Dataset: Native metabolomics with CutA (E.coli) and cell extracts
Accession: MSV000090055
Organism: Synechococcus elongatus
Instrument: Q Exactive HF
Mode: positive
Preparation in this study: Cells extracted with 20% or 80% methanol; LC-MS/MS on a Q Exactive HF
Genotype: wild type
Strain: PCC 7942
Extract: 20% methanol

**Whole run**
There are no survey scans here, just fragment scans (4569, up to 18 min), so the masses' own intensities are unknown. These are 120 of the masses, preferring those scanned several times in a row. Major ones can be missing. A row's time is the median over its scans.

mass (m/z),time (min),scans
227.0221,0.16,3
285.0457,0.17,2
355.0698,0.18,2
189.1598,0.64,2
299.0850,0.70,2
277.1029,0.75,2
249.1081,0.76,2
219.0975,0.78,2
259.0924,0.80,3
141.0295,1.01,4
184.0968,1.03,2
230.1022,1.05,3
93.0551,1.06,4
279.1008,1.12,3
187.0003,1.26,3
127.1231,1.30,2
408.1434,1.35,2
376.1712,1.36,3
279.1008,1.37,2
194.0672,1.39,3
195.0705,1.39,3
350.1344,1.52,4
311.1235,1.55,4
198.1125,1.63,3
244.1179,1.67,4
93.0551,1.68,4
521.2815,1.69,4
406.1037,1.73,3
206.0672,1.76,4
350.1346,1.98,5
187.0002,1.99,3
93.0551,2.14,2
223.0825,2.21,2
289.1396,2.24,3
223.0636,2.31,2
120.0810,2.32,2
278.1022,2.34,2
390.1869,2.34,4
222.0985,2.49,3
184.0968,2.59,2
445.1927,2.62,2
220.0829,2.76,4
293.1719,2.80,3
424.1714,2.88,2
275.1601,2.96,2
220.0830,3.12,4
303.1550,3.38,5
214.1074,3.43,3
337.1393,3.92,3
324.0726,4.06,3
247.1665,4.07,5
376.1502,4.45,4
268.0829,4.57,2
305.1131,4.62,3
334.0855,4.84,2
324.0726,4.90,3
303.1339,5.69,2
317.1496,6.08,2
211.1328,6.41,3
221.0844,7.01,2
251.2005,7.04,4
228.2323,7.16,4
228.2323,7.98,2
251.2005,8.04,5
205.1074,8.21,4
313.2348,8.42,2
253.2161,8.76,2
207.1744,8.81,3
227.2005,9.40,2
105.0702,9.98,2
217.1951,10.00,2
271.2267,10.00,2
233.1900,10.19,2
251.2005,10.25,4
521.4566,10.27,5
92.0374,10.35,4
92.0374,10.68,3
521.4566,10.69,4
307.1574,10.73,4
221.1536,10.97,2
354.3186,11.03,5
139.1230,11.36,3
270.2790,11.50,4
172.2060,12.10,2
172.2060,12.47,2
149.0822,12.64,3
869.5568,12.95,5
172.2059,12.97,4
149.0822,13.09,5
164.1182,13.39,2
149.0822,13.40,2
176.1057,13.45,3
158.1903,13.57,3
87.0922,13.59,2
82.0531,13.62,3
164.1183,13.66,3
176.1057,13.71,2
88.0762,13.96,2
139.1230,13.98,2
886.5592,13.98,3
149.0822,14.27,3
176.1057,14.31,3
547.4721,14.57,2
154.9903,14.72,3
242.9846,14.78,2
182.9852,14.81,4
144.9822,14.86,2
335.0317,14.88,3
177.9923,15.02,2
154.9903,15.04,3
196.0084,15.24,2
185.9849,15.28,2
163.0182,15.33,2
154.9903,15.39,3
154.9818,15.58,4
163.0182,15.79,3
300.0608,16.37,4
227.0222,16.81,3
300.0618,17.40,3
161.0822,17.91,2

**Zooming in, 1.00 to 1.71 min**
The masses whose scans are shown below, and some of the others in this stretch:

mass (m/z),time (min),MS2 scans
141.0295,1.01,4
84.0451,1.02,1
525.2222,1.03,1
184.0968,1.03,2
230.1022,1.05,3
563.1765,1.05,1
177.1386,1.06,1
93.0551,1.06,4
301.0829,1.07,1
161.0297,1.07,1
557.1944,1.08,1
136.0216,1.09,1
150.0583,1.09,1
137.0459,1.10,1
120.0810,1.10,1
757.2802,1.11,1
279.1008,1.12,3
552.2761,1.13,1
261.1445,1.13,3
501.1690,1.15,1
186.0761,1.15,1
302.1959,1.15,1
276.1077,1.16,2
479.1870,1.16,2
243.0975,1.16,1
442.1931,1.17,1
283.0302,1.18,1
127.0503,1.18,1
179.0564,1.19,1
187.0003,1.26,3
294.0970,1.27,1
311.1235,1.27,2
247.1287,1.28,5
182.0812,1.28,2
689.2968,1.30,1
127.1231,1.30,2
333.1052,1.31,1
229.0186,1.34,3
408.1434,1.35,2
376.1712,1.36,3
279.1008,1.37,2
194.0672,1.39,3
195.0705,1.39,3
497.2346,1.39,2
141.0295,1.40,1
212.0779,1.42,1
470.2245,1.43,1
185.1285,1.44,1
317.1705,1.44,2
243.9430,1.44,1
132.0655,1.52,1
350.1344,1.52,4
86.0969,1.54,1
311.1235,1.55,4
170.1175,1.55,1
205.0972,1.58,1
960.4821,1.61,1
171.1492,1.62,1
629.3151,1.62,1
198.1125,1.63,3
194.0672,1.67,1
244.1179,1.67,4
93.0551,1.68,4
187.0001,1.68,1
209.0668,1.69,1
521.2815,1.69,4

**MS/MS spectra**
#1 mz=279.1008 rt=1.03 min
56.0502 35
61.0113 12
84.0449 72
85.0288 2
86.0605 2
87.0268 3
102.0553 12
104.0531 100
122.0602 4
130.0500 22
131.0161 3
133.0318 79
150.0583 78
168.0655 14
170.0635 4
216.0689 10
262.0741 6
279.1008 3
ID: Level 2: gamma-Glutamylmethionine | C10H18N2O5S | [M+H]+ | CSCCC(N=C(O)CCC(N)C(=O)O)C(=O)O. Compound class: Carboxylic acids and derivatives.
Peaks: 279.1008 = precursor; 262.0741 = C10H16NO5S+ loss of NH3; 216.0689 = C9H14NO3S+ loss of CH5NO2; 170.0635 = C8H12NOS+; 168.0655 = C8H10NO3+; 150.0583 = C5H12NO2S+; 133.0318 = C5H9O2S+ (piece *C(CCSC)C(=O)O); 131.0161 = C5H7O2S+; 130.0500 = C5H8NO3+; 122.0602 = C7H8NO+; 104.0531 = C4H10NS+; 102.0553 = C4H8NO2+ (piece *CCC(N)C(=O)O); 87.0268 = C4H7S+; 86.0605 = C4H8NO+; 85.0288 = C4H5O2+; 84.0449 = C4H6NO+; 61.0113 = C2H5S+; 56.0502 = C3H6N+

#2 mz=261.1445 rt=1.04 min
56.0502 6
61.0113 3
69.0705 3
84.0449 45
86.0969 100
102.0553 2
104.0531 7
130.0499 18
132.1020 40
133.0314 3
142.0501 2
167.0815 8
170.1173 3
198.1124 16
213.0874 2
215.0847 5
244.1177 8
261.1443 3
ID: Tentatively 2-[[(4S)-4-amino-4-carboxybutanoyl]amino]hexanoic acid, CCCCC(NC(=O)CCC(N)C(=O)O)C(=O)O or a related isomer (C11H20N2O5, [M+H]+). Likely class: Carboxylic acids and derivatives.
Peaks: 261.1443 = precursor; 244.1177 = C11H18NO5+ loss of NH3; 198.1124 = C10H16NO3+ loss of CH5NO2; 167.0815 = C8H11N2O2+; 132.1020 = C6H14NO2+; 130.0499 = C5H8NO3+; 86.0969 = C5H12N+; 84.0449 = C4H6NO+; 56.0502 = C3H6N+

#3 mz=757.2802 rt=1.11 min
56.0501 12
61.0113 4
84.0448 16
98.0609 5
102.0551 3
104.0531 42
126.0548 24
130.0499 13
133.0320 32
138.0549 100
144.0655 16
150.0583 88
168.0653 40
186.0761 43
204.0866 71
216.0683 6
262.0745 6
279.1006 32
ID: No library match. No confident formula. Small ions: 168.0653 C8H10NO3+, 144.0655 C6H10NO3+, 138.0549 C7H8NO2+, 130.0499 C5H8NO3+, 126.0548 C6H8NO2+, 84.0448 C4H6NO+.

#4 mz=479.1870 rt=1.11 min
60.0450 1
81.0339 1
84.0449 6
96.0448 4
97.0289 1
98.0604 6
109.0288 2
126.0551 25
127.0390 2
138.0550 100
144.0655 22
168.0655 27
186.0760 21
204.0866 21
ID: [M+H-H2O]+ of C19H32N2O13; probably (NAG)(NAM)-None, CC(=O)NC1C(OC2C(CO)OC(O)C(NC(C)=O)C2OC(C)C(=O)O)OC(CO)C(O)C1O or a near isomer.
Chance of each structure: 48% (NAG)(NAM)-None, CC(=O)NC1C(OC2C(CO)OC(O)C(NC(C)=O)C2OC(C)C(=O)O)OC(CO)C(O)C1O as [M+H-H2O]+; 7% (NAG)(anNAM)-None, CC(=O)NC1C(OC2C3COC(O3)C(NC(C)=O)C2OC(C)C(=O)O)OC(CO)C(O)C1O as [M+H]+; 7% beta-MurNAc-(1->4)-GlcpNAc, CC(=O)NC1C(O)OC(CO)C(OC2OC(CO)C(O)C(OC(C)C(=O)O)C2NC(C)=O)C1O as [M+H-H2O]+; 3% CC(=O)NC1C(OC(=O)C(C)OC2C(O)C(CO)OC(O)C2NC(C)=O)OC(CO)C(O)C1O as [M+H-H2O]+; 35% other
Peaks: 204.0866 = C8H14NO5+; 186.0760 = C8H12NO4+; 168.0655 = C8H10NO3+; 144.0655 = C6H10NO3+; 138.0550 = C7H8NO2+; 126.0551 = C6H8NO2+; 98.0604 = C5H8NO+; 84.0449 = C4H6NO+

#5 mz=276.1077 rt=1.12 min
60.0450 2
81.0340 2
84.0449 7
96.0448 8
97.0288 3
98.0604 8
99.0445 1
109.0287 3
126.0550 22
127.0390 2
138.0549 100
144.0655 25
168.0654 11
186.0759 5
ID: Likely N-Acetylmuramic Acid, CC(=O)NC1C(O)OC(CO)C(O)C1OC(C)C(=O)O (C11H19NO8, [M+H-H2O]+).
Chance of each structure: 77% N-Acetylmuramic Acid, CC(=O)NC1C(O)OC(CO)C(O)C1OC(C)C(=O)O as [M+H-H2O]+; 13% CC(O)=NC1C2OCC(O2)C(O)C1OC(C)C(=O)O as [M+H]+; 10% other
Peaks: 186.0759 = C8H12NO4+ loss of C3H6O3; 168.0654 = C8H10NO3+; 144.0655 = C6H10NO3+; 138.0549 = C7H8NO2+; 126.0550 = C6H8NO2+; 98.0604 = C5H8NO+; 96.0448 = C5H6NO+; 84.0449 = C4H6NO+

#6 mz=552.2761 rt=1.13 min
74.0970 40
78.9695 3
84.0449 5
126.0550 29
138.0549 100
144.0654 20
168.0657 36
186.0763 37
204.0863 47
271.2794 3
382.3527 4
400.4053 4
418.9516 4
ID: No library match. No confident formula. Small ions: 168.0657 C8H10NO3+, 144.0654 C6H10NO3+, 138.0549 C7H8NO2+, 126.0550 C6H8NO2+, 74.0970 C4H12N+.

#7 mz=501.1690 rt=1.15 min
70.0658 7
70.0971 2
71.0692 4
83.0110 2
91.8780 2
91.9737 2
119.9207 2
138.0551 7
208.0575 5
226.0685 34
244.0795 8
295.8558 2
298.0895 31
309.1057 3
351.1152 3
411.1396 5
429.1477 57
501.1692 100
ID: [M+Na]+ of C19H30N2O12; probably (NAG)(anNAM)-None, CC(=O)NC1C(OC2C3COC(O3)C(NC(C)=O)C2OC(C)C(=O)O)OC(CO)C(O)C1O or a near isomer.
Chance of each structure for C19H30N2O12 [M+Na]+: 38% (NAG)(anNAM)-None, CC(=O)NC1C(OC2C3COC(O3)C(NC(C)=O)C2OC(C)C(=O)O)OC(CO)C(O)C1O; 62% other
Peaks: 501.1692 = precursor; 429.1477 = C16H26N2NaO10+ loss of C3H4O2; 411.1396 = C18H23N2O9+; 309.1057 = C12H18N2NaO6+; 298.0895 = C11H17NNaO7+; 244.0795 = C8H15NNaO6+; 226.0685 = C8H13NNaO5+; 208.0575 = C8H11NNaO4+; 138.0551 = C7H8NO2+; 70.0658 = C4H8N+

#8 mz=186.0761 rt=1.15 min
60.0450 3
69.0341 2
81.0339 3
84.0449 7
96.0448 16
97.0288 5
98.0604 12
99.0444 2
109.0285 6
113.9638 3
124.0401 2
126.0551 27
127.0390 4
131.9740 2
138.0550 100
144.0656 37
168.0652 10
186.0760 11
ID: Ion formula C8H12NO4+; adduct and structure open.
Peaks: 186.0760 = precursor; 168.0652 = C8H10NO3+ loss of H2O; 144.0656 = C6H10NO3+ loss of C2H2O; 138.0550 = C7H8NO2+ loss of CH4O2; 126.0551 = C6H8NO2+ loss of C2H4O2; 109.0285 = C6H5O2+ loss of C2H7NO2; 98.0604 = C5H8NO+ loss of C3H4O3; 97.0288 = C5H5O2+ loss of C3H7NO2; 96.0448 = C5H6NO+ loss of C3H6O3; 84.0449 = C4H6NO+

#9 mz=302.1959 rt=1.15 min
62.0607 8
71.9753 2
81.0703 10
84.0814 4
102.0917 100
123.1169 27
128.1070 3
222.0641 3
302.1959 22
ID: Tentatively CC1(C)CC(OC(=O)CCC(=O)O)CC(C)(C)N1CCO (C15H27NO5, [M+H]+).
Chance of each structure for C15H27NO5 [M+H]+: 51% CC1(C)CC(OC(=O)CCC(=O)O)CC(C)(C)N1CCO; 5% CC1(C)CC(O)CC(C)(C)N1CCOC(=O)CCC(=O)O; 4% CCON1C(C)(C)CC(OC(=O)CCC(=O)O)CC1(C)C; 3% CC(O)N1C(C)(C)CC(OC(=O)CCC(=O)O)CC1(C)C; 37% other
Peaks: 302.1959 = precursor; 123.1169 = C9H15+; 102.0917 = C5H12NO+; 84.0814 = C5H10N+; 81.0703 = C6H9+; 62.0607 = C2H8NO+

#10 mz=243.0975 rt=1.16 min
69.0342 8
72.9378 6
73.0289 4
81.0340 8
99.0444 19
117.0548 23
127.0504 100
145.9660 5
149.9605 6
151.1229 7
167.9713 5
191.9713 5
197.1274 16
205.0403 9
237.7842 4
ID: Likely Thymidine, Cc1cn(C2CC(O)C(CO)O2)c(=O)[nH]c1=O (C10H14N2O5, [M+H]+). Likely class: Pyrimidine nucleosides.
Chance of each structure for C10H14N2O5 [M+H]+: 83% Thymidine, Cc1cn(C2CC(O)C(CO)O2)c(=O)[nH]c1=O; 4% CC=C1C(=O)NC(=O)N1C1CC(O)C(CO)O1; 13% other
Peaks: 127.0504 = C5H7N2O2+ (piece *n1cc(C)c(=O)[nH]c1=O); 117.0548 = C5H9O3+ (piece *C1CC(O)C(CO)O1); 99.0444 = C5H7O2+; 81.0340 = C5H5O+; 73.0289 = C3H5O2+; 69.0342 = C4H5O+

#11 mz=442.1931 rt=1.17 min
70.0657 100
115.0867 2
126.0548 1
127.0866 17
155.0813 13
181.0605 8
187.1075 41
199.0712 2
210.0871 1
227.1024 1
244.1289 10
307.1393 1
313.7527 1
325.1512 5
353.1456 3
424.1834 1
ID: Likely formula C18H27N5O8 ([M+H]+, ion C18H28N5O8+).
Chance of each structure for C18H27N5O8 [M+H]+: 18% CC(NC(=O)C1CCCN1C(=O)CNC(=O)C(CO)NC(=O)C1CCC(=O)N1)C(=O)O (in silico); 82% other
Peaks: 325.1512 = C14H21N4O5+; 244.1289 = C10H18N3O4+; 187.1075 = C8H15N2O3+; 181.0605 = C8H9N2O3+; 155.0813 = C7H11N2O2+; 127.0866 = C6H11N2O+; 70.0657 = C4H8N+

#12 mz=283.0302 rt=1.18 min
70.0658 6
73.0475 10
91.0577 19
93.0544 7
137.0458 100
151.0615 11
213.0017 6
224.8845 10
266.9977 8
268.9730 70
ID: Reads as inorganic or metal-containing ion. This scan alone may not settle the call.

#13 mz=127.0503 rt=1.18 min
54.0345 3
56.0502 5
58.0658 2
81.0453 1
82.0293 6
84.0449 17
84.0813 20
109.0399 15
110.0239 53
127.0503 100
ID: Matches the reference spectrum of Thymine. Formula C5H6N2O2, ion [M+H]+, structure Cc1c[nH]c(=O)[nH]c1=O. (Diazines).
Peaks: 127.0503 = precursor; 110.0239 = C5H4NO2+ loss of NH3; 109.0399 = C5H5N2O+ loss of H2O; 84.0449 = C4H6NO+ loss of HNCO; 82.0293 = C4H4NO+ loss of CH3NO; 81.0453 = C4H5N2+ loss of CH2O2; 56.0502 = C3H6N+ loss of C2HNO2; 54.0345 = C3H4N+ loss of C2H3NO2

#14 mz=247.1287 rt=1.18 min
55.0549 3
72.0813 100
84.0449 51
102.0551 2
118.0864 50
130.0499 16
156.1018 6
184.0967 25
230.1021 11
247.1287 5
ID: Likely gamma-glutamylvaline, CC(C)C(NC(=O)CCC(N)C(=O)O)C(=O)O (C10H18N2O5, [M+H]+). Likely class: Carboxylic acids and derivatives.
Chance of each structure for C10H18N2O5 [M+H]+: 71% gamma-glutamylvaline, CC(C)C(NC(=O)CCC(N)C(=O)O)C(=O)O; 4% 2-amino-5-[[(1S)-1-carboxybutyl]amino]-5-oxopentanoic acid, CCCC(NC(=O)CCC(N)C(=O)O)C(=O)O; 25% other
Peaks: 247.1287 = precursor; 230.1021 = C10H16NO5+ loss of NH3; 184.0967 = C9H14NO3+ loss of CH5NO2; 156.1018 = C8H14NO2+ loss of C2H5NO3; 130.0499 = C5H8NO3+ (piece *C(=O)CCC(N)C(=O)O); 118.0864 = C5H12NO2+ (piece *NC(C(=O)O)C(C)C); 84.0449 = C4H6NO+; 72.0813 = C4H10N+ valine immonium

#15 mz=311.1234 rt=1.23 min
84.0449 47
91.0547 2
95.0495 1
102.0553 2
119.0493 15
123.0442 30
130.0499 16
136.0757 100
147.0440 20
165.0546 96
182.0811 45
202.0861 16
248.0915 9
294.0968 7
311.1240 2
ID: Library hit: Glutamyltyrosine; C14H18N2O6; [M+H]+; NC(CCC(=O)NC(Cc1ccc(O)cc1)C(=O)O)C(=O)O.
Peaks: 311.1240 = precursor; 294.0968 = C14H16NO6+ loss of NH3; 248.0915 = C13H14NO4+ loss of CH5NO2; 202.0861 = C12H12NO2+; 182.0811 = C9H12NO3+ (piece *NC(Cc1ccc(O)cc1)C(=O)O); 165.0546 = C9H9O3+ (piece *C(Cc1ccc(O)cc1)C(=O)O); 147.0440 = C9H7O2+; 136.0757 = C8H10NO+ tyrosine immonium; 130.0499 = C5H8NO3+ (piece *C(=O)CCC(N)C(=O)O); 123.0442 = C7H7O2+; 119.0493 = C8H7O+; 95.0495 = C6H7O+ (piece *c1ccc(O)cc1); 91.0547 = C7H7+ benzyl/tropylium; 84.0449 = C4H6NO+

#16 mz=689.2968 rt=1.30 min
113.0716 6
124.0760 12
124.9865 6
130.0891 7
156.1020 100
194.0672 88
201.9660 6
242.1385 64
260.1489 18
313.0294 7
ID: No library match. No confident formula. Small ions: 156.1020 C8H14NO2+, 124.0760 C7H10NO+.

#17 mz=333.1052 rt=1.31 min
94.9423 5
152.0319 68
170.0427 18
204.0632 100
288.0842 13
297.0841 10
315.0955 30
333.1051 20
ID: Appears at about the same time as scan 15, and the two masses fit one molecule, C14H18N2O6, as [M+H]+ there and [M+Na]+ here. Tentatively Glutamyltyrosine, NC(CCC(=O)NC(Cc1ccc(O)cc1)C(=O)O)C(=O)O or a related isomer (C14H18N2O6, [M+Na]+). Likely class: Carboxylic acids and derivatives.
Chance of each structure for C14H18N2O6 [M+Na]+: 13% Glutamyltyrosine, NC(CCC(=O)NC(Cc1ccc(O)cc1)C(=O)O)C(=O)O; 6% NC(CCC(=O)OC(=O)C(N)Cc1ccc(O)cc1)C(=O)O; 81% other
Peaks: 333.1051 = precursor; 315.0955 = C14H16N2NaO5+ loss of H2O; 288.0842 = C13H15NNaO5+ loss of CH3NO; 204.0632 = C9H11NNaO3+; 170.0427 = C5H9NNaO4+; 152.0319 = C5H7NNaO3+

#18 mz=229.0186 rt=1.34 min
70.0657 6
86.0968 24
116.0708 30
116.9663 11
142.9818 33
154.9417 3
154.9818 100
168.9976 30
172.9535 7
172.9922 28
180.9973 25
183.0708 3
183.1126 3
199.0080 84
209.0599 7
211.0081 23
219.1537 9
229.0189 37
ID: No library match. No confident formula. Neutral losses: H2O to 211.0081, CH2O to 199.0080, C2H4O2 to 168.9976.

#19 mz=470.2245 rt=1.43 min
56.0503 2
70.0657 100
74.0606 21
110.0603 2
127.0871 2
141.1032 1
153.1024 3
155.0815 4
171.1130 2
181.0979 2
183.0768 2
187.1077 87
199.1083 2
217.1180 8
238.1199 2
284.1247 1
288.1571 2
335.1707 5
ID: Likely formula C20H31N5O8 ([M+H]+, ion C20H32N5O8+). Likely class: Polypeptides.
Chance of each structure for C20H31N5O8 [M+H]+: 16% CC(NC(=O)C1CCCN1C(=O)C(NC(=O)C(C)NC(=O)C1CCC(=O)N1)C(C)O)C(=O)O (in silico); 84% other
Peaks: 335.1707 = C15H27O8+; 217.1180 = C9H17N2O4+; 187.1077 = C8H15N2O3+; 155.0815 = C7H11N2O2+; 74.0606 = C3H8NO+; 70.0657 = C4H8N+

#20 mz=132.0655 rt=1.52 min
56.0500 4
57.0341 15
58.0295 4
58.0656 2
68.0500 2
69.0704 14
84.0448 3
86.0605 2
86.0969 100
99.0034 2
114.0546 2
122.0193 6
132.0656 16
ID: Tentative composition C5H10NO3+. Some main peaks are unassigned, so the spectrum may be mixed.

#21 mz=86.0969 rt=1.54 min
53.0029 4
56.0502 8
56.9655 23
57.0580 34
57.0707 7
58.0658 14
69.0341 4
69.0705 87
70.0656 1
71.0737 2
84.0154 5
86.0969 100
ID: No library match. No confident formula. Neutral losses: NH3 to 69.0705, C2H4 to 58.0658.

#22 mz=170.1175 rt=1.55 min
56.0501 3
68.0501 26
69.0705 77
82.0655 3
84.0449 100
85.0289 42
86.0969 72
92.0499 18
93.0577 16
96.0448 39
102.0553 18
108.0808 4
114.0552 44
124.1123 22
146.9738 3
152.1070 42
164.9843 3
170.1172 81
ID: Ion formula C9H16NO2+; adduct and structure open.
Peaks: 170.1172 = precursor; 152.1070 = C9H14NO+ loss of H2O; 124.1123 = C8H14N+ loss of CH2O2; 114.0552 = C5H8NO2+ loss of C4H8; 102.0553 = C4H8NO2+ loss of C5H8; 96.0448 = C5H6NO+ loss of C4H10O; 93.0577 = C6H7N+•; 92.0499 = C6H6N+; 86.0969 = C5H12N+ loss of C4H4O2; 85.0289 = C4H5O2+ loss of C5H11N; 84.0449 = C4H6NO+ loss of C5H10O; 69.0705 = C5H9+; 68.0501 = C4H6N+

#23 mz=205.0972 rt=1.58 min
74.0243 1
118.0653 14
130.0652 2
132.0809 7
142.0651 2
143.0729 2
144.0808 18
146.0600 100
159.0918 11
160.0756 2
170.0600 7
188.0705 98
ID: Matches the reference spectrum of Tryptophan. Formula C11H12N2O2, ion [M+H]+, structure NC(Cc1c[nH]c2ccccc12)C(=O)O. Could also be O=C(O)CNCc1c[nH]c2ccccc12. Belongs to Organoheterocyclic compounds > Indoles and derivatives.
Peaks: 188.0705 = C11H10NO2+ loss of NH3; 170.0600 = C11H8NO+ loss of H2O + NH3; 160.0756 = C10H10NO+ loss of CH3NO; 159.0918 = C10H11N2+ loss of CH2O2; 146.0600 = C9H8NO+ loss of C2H5NO; 144.0808 = C10H10N+ loss of CH3NO2; 142.0651 = C10H8N+ loss of CH5NO2; 132.0809 = C9H10N+ loss of C2H3NO2; 130.0652 = C9H8N+ loss of C2H5NO2; 118.0653 = C8H8N+ loss of C3H5NO2; 74.0243 = C2H4NO2+

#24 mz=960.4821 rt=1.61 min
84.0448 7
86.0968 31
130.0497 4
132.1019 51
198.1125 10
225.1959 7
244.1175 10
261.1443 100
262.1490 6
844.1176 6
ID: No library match. No confident formula. Small ions: 132.1019 C6H14NO2+, 86.0968 C5H12N+, 84.0448 C4H6NO+.

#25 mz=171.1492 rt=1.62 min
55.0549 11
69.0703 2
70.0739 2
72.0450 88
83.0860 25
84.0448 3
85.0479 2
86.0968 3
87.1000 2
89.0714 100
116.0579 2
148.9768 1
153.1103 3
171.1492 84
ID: Likely formula C9H18N2O ([M+H]+, ion C9H19N2O+).
Chance of each structure for C9H18N2O [M+H]+: 28% 3-Cyclohexyl-1,1-dimethylurea, CN(C)C(=O)NC1CCCCC1; 72% other
Peaks: 171.1492 = precursor; 89.0714 = C3H9N2O+ loss of C6H10; 83.0860 = C6H11+ loss of C3H8N2O; 72.0450 = C3H6NO+ loss of C6H13N; 55.0549 = C4H7+

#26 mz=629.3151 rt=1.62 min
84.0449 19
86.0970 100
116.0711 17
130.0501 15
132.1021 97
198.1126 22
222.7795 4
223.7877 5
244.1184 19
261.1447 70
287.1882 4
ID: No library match. No confident formula. Small ions: 132.1021 C6H14NO2+, 130.0501 C5H8NO3+, 116.0711 C5H10NO2+, 86.0970 C5H12N+, 84.0449 C4H6NO+.

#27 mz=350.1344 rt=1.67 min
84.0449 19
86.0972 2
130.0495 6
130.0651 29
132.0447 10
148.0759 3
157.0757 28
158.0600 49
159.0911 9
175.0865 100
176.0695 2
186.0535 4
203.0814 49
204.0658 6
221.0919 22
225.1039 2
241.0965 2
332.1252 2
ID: Likely formula C16H19N3O6 ([M+H]+, ion C16H20N3O6+). Likely class: Carboxylic acids and derivatives.
Chance of each structure for C16H19N3O6 [M+H]+: 14% NC(CCC(=O)NC(CC1C(=O)Nc2ccccc21)C(=O)O)C(=O)O (in silico); 86% other
Peaks: 221.0919 = C11H13N2O3+; 204.0658 = C11H10NO3+; 203.0814 = C11H11N2O2+; 175.0865 = C10H11N2O+; 159.0911 = C10H11N2+; 158.0600 = C10H8NO+; 157.0757 = C10H9N2+; 132.0447 = C8H6NO+; 130.0651 = C9H8N+; 130.0495 = C5H8NO3+; 84.0449 = C4H6NO+

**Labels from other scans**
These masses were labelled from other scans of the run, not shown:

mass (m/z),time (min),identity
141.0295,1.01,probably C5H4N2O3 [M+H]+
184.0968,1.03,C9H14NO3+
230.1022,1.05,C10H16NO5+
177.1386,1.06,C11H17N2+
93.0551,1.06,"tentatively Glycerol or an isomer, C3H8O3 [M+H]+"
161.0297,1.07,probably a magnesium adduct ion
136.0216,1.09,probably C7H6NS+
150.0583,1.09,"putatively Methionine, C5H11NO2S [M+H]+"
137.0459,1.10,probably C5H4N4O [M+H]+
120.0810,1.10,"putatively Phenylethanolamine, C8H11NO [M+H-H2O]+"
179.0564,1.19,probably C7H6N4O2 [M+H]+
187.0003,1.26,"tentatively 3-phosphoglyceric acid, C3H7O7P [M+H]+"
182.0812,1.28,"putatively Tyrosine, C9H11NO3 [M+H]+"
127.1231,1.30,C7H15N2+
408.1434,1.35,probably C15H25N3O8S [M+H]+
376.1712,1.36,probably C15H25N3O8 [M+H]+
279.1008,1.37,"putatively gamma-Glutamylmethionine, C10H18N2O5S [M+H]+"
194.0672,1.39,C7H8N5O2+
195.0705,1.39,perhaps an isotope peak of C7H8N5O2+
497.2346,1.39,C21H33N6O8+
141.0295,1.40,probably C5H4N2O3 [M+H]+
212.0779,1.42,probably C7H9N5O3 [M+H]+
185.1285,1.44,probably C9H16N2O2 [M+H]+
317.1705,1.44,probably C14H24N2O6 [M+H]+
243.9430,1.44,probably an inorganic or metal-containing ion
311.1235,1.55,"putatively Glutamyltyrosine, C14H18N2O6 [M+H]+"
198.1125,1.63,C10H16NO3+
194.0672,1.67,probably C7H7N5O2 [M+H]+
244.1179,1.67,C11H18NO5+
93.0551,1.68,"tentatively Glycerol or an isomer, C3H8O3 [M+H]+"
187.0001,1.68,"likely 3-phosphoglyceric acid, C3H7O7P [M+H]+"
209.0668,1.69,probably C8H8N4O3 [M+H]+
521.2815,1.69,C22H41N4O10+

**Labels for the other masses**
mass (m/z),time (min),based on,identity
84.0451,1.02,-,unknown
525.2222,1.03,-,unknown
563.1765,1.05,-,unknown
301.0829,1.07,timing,probably [M+Na]+ of the molecule that gives 279.1008 (putatively gamma-Glutamylmethionine)
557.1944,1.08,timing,probably [2M+H]+ of the molecule that gives 279.1008 (putatively gamma-Glutamylmethionine)
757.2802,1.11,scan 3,unknown
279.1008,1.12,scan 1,"putatively gamma-Glutamylmethionine, C10H18N2O5S [M+H]+"
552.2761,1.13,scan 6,unknown
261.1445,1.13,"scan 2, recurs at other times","tentatively 2-[[(4S)-4-amino-4-carboxybutanoyl]amino]hexanoic acid or an isomer, C11H20N2O5 [M+H]+ (perhaps background, or a peak's tail)"
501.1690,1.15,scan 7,"likely (NAG)(anNAM)-None or an isomer, C19H30N2O12 [M+Na]+"
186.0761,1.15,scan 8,C8H12NO4+
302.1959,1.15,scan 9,"tentatively CC1(C)CC(OC(=O)CCC(=O)O)CC(C)(C)N1CCO, C15H27NO5 [M+H]+, usually a lab contaminant"
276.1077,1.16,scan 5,"likely N-Acetylmuramic Acid, C11H19NO8 [M+H-H2O]+"
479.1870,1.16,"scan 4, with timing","likely (NAG)(NAM)-None or an isomer, C19H32N2O13 [M+H-H2O]+, though it may just be [M+H]+ of the molecule that gives 501.1690 (likely (NAG)(anNAM)-None or an isomer)"
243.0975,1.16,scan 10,"likely Thymidine, C10H14N2O5 [M+H]+"
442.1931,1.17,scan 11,probably C18H27N5O8 [M+H]+
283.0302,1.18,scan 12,probably an inorganic or metal-containing ion
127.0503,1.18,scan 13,"putatively Thymine, C5H6N2O2 [M+H]+"
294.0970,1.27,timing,probably [M+H-NH3]+ of the molecule that gives 311.1235 (putatively Glutamyltyrosine)
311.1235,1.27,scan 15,"putatively Glutamyltyrosine, C14H18N2O6 [M+H]+"
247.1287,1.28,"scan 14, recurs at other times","likely gamma-glutamylvaline, C10H18N2O5 [M+H]+ (perhaps background, or a peak's tail)"
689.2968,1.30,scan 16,unknown
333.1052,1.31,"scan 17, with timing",probably [M+Na]+ of the molecule that gives 311.1235 (putatively Glutamyltyrosine)
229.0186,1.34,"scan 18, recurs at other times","unknown (perhaps background, or a peak's tail)"
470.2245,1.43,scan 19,probably C20H31N5O8 [M+H]+
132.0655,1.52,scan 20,tentatively C5H10NO3+ (the spectrum may be mixed)
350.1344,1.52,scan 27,probably C16H19N3O6 [M+H]+
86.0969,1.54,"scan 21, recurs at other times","unknown (perhaps background, or a peak's tail)"
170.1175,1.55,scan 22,C9H16NO2+
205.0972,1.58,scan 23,"putatively Tryptophan or an isomer, C11H12N2O2 [M+H]+"
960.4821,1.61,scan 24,unknown
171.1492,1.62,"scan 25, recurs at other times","probably C9H18N2O [M+H]+ (perhaps background, or a peak's tail)"
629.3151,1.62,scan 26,unknown

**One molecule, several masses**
- At 1.12 min, 3 masses probably come from one molecule, putatively gamma-Glutamylmethionine (C10H18N2O5S): 279.1008 [M+H]+, 301.0829 [M+Na]+ and 557.1944 [2M+H]+.
- At 1.27 min, 3 masses probably come from one molecule, putatively Glutamyltyrosine (C14H18N2O6): 311.1235 [M+H]+, 333.1052 [M+Na]+ and 294.0970 [M+H-NH3]+.